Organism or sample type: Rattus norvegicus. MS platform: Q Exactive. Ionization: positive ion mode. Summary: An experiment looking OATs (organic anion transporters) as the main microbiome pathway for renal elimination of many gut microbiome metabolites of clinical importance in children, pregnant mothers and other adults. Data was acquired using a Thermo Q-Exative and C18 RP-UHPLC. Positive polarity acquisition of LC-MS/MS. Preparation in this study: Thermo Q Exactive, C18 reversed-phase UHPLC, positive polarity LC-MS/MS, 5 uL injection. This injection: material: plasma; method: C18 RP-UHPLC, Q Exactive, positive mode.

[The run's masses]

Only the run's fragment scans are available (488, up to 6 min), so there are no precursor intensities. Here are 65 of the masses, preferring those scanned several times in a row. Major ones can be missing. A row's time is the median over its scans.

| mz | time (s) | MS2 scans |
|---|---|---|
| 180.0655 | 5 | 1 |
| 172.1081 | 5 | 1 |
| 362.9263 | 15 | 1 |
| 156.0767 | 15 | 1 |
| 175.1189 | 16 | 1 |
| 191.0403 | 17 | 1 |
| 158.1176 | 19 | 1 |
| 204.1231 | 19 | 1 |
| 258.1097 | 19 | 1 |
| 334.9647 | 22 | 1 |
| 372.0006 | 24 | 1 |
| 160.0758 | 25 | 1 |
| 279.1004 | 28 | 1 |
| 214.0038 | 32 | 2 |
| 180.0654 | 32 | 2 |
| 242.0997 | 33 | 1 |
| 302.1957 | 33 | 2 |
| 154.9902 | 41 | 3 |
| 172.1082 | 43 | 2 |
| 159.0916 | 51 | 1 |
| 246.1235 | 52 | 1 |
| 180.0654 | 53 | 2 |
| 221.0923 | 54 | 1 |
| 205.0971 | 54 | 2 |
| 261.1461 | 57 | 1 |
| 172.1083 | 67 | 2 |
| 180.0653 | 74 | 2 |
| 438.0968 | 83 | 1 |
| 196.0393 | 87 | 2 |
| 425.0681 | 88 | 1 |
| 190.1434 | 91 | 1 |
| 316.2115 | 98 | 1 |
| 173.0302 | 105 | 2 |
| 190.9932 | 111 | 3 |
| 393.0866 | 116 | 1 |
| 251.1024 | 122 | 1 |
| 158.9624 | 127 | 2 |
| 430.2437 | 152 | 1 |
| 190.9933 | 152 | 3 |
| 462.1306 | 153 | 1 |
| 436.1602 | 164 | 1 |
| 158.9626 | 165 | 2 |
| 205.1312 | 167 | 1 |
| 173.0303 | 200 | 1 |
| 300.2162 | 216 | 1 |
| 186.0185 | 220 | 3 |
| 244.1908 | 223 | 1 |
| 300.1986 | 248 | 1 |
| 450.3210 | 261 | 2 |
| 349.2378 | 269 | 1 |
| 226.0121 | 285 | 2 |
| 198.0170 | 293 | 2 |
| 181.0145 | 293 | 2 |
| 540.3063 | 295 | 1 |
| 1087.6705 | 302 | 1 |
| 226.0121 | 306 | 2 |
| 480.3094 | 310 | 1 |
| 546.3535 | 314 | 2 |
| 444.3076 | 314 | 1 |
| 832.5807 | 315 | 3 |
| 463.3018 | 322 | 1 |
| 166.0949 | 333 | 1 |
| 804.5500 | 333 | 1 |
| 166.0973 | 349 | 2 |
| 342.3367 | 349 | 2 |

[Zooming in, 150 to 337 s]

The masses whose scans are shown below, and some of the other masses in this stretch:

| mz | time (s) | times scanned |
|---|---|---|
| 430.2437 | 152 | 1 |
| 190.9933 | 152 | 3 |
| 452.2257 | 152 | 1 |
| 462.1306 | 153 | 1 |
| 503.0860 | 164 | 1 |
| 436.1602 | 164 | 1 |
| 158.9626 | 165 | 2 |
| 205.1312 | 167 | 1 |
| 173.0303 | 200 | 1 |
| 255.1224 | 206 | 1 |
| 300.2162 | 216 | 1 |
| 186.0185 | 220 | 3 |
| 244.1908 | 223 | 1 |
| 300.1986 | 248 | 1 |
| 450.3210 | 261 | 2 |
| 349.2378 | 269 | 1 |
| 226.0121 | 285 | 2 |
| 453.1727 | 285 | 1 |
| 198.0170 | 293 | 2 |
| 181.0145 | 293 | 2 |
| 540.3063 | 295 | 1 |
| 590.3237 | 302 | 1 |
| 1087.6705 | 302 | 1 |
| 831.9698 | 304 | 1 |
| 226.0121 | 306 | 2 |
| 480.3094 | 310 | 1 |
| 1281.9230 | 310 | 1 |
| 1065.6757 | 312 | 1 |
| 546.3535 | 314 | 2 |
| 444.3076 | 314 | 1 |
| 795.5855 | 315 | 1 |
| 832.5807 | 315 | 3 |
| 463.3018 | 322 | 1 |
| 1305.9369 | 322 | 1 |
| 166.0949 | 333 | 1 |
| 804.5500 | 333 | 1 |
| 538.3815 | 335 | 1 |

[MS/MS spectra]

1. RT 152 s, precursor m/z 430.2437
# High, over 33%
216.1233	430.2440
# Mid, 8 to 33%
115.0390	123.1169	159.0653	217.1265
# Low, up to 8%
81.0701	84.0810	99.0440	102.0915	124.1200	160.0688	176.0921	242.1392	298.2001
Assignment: [M+H]+ of C21H35NO8, probably COC(=O)CCC(=O)OCCN1C(C)(C)CC(OC(=O)CCC(=O)OC)CC1(C)C.
Annotated peaks:
- m/z 81.0701 C6H9+
- m/z 84.0810 C5H10N+ tetrahydropyridinium (piperidine type)
- m/z 102.0915 C5H12NO+
- m/z 115.0390 C5H7O3+ (piece *C(=O)CCC(=O)OC)
- m/z 123.1169 C9H15+
- m/z 159.0653 C7H11O4+ (piece *CCOC(=O)CCC(=O)OC)
- m/z 216.1233 C10H18NO4+
- m/z 430.2440 C21H36NO8+ precursor
Ranked candidates for C21H35NO8 [M+H]+:
- COC(=O)CCC(=O)OCCN1C(C)(C)CC(OC(=O)CCC(=O)OC)CC1(C)C: 78%
- other: 22%

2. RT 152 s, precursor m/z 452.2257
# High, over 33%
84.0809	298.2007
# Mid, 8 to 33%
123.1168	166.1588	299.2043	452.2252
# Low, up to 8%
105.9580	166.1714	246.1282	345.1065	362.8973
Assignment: Comes out with scan 1, and together they fit one molecule, C21H35NO8, as [M+H]+ there and [M+Na]+ here. Tentatively COC(=O)CCC(=O)OCCN1C(C)(C)CC(OC(=O)CCC(=O)OC)CC1(C)C (C21H35NO8, [M+Na]+).
Annotated peaks:
- m/z 84.0809 C5H10N+
- m/z 123.1168 C9H15+
- m/z 166.1588 C11H20N+
- m/z 246.1282 C18H16N+
- m/z 298.2007 C16H28NO4+
- m/z 452.2252 C21H35NNaO8+ precursor
Ranked candidates for C21H35NO8 [M+Na]+:
- COC(=O)CCC(=O)OCCN1C(C)(C)CC(OC(=O)CCC(=O)OC)CC1(C)C: 51%
- other: 49%

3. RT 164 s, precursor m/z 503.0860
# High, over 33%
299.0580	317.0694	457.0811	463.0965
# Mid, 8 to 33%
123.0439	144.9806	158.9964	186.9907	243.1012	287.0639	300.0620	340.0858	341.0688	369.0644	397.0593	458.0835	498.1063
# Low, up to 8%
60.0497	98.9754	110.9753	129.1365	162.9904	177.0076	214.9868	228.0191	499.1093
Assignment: Neutral losses: CH2O2 to 457.0811. Small ions: 123.0439 C7H7O2+.

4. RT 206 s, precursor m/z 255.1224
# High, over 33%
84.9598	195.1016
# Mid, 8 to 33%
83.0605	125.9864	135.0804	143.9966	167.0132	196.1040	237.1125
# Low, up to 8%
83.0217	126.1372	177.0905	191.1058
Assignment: Best ion formula, uncertain: C13H19O5+. Some main peaks are unassigned, so the spectrum may be mixed.

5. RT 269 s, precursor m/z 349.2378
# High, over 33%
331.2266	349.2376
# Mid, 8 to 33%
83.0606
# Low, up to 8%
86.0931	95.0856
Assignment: Best ion formula, uncertain: C21H33O4+.
Annotated peaks:
- m/z 95.0856 C7H11+
- m/z 331.2266 C21H31O3+ (loss of H2O)
- m/z 349.2376 C21H33O4+ precursor

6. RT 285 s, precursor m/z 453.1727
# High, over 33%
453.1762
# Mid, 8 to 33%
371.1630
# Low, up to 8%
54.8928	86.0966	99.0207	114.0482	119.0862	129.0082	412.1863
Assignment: Small ions: 119.0862 C9H11+, 86.0966 C5H12N+. Possible markers: 86.0966 (leucine or isoleucine immonium).

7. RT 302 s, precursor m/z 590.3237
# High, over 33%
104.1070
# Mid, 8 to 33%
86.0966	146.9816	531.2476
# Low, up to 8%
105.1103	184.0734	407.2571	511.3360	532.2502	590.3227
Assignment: Tentatively the lipid LPC 22:6 (C30H50NO7P, [M+Na]+).
Annotated peaks:
- m/z 86.0966 C5H12N+
- m/z 104.1070 C5H14NO+
- m/z 146.9816 C2H5NaO4P+
- m/z 531.2476 C27H41NaO7P+ (loss of C3H9N)
- m/z 590.3227 C30H50NNaO7P+ precursor

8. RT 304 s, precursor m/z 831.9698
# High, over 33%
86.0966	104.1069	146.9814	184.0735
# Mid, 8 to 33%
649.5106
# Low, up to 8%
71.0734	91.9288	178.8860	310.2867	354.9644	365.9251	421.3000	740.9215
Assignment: Small ions: 104.1069 C5H14NO+, 86.0966 C5H12N+. Possible markers: 104.1069 (choline).

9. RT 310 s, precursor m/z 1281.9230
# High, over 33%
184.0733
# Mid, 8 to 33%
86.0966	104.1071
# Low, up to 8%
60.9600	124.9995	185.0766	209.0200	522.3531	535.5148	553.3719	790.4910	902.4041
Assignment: Small ions: 104.1071 C5H14NO+, 86.0966 C5H12N+.

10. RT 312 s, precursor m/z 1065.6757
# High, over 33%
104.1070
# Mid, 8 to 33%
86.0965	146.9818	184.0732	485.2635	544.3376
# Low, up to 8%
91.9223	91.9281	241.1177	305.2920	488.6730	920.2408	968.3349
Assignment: Small ions: 104.1070 C5H14NO+, 86.0965 C5H12N+. Possible markers: 104.1070 (choline).

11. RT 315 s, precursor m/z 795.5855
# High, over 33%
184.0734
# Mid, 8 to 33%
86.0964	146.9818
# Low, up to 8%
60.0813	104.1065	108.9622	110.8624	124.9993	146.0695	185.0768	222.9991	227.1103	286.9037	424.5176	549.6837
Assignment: Likely the lipid PC 33:1;O2 (C41H80NO10P, [M+NH4]+).
Annotated peaks:
- m/z 86.0964 C5H12N+
- m/z 184.0734 C5H15NO4P+

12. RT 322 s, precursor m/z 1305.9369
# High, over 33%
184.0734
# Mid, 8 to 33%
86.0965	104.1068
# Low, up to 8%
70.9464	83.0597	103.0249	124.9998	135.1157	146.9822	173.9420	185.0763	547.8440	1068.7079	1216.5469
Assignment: Small ions: 104.1068 C5H14NO+, 86.0965 C5H12N+. Possible markers: 104.1068 (choline).

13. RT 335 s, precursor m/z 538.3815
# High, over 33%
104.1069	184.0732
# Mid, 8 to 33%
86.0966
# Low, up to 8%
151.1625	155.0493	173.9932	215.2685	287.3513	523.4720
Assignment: Small ions: 104.1069 C5H14NO+, 86.0966 C5H12N+. Possible markers: 104.1069 (choline).

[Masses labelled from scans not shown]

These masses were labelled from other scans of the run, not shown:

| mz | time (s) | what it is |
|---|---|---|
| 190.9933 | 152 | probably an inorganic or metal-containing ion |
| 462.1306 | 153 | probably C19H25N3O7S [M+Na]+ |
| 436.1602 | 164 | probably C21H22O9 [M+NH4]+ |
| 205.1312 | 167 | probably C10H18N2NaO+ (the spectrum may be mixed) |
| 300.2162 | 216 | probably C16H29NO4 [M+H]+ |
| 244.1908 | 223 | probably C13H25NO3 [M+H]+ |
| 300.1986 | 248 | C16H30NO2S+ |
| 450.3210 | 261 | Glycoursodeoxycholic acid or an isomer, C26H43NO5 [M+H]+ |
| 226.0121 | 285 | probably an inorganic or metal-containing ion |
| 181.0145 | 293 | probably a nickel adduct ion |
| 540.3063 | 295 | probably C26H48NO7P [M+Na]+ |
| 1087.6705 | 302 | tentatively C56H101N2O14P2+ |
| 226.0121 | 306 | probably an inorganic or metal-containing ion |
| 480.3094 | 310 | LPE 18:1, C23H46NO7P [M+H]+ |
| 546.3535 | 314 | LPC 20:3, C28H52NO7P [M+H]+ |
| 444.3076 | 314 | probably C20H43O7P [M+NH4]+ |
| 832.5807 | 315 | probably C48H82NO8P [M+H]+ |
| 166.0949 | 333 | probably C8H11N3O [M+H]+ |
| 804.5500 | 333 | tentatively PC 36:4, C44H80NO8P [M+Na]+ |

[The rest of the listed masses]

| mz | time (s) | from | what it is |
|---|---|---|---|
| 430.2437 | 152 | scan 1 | likely COC(=O)CCC(=O)OCCN1C(C)(C)CC(OC(=O)CCC(=O)OC)CC1(C)C, C21H35NO8 [M+H]+, usually a lab contaminant |
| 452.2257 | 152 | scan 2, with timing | probably [M+Na]+ of the molecule that gives 430.2437 (C21H35NO8), usually a lab contaminant |
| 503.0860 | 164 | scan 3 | no label |
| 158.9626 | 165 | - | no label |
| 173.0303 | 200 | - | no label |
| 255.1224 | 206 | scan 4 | tentatively C13H19O5+ (the spectrum may be mixed) |
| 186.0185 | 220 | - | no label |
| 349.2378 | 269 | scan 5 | tentatively C21H33O4+ |
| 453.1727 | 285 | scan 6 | no label |
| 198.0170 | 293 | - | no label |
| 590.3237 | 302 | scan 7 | tentatively LPC 22:6, C30H50NO7P [M+Na]+ |
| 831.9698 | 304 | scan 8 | no label |
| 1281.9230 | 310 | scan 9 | no label |
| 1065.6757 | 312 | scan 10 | no label |
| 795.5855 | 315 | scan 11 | likely PC 33:1;O2, C41H80NO10P [M+NH4]+ |
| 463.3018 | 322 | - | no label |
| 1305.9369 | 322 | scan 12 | no label |
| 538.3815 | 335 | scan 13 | no label |

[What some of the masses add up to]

- At 152 s, 2 masses probably come from one molecule, likely COC(=O)CCC(=O)OCCN1C(C)(C)CC(OC(=O)CCC(=O)OC)CC1(C)C (C21H35NO8), usually a lab contaminant: 430.2437 [M+H]+ and 452.2257 [M+Na]+.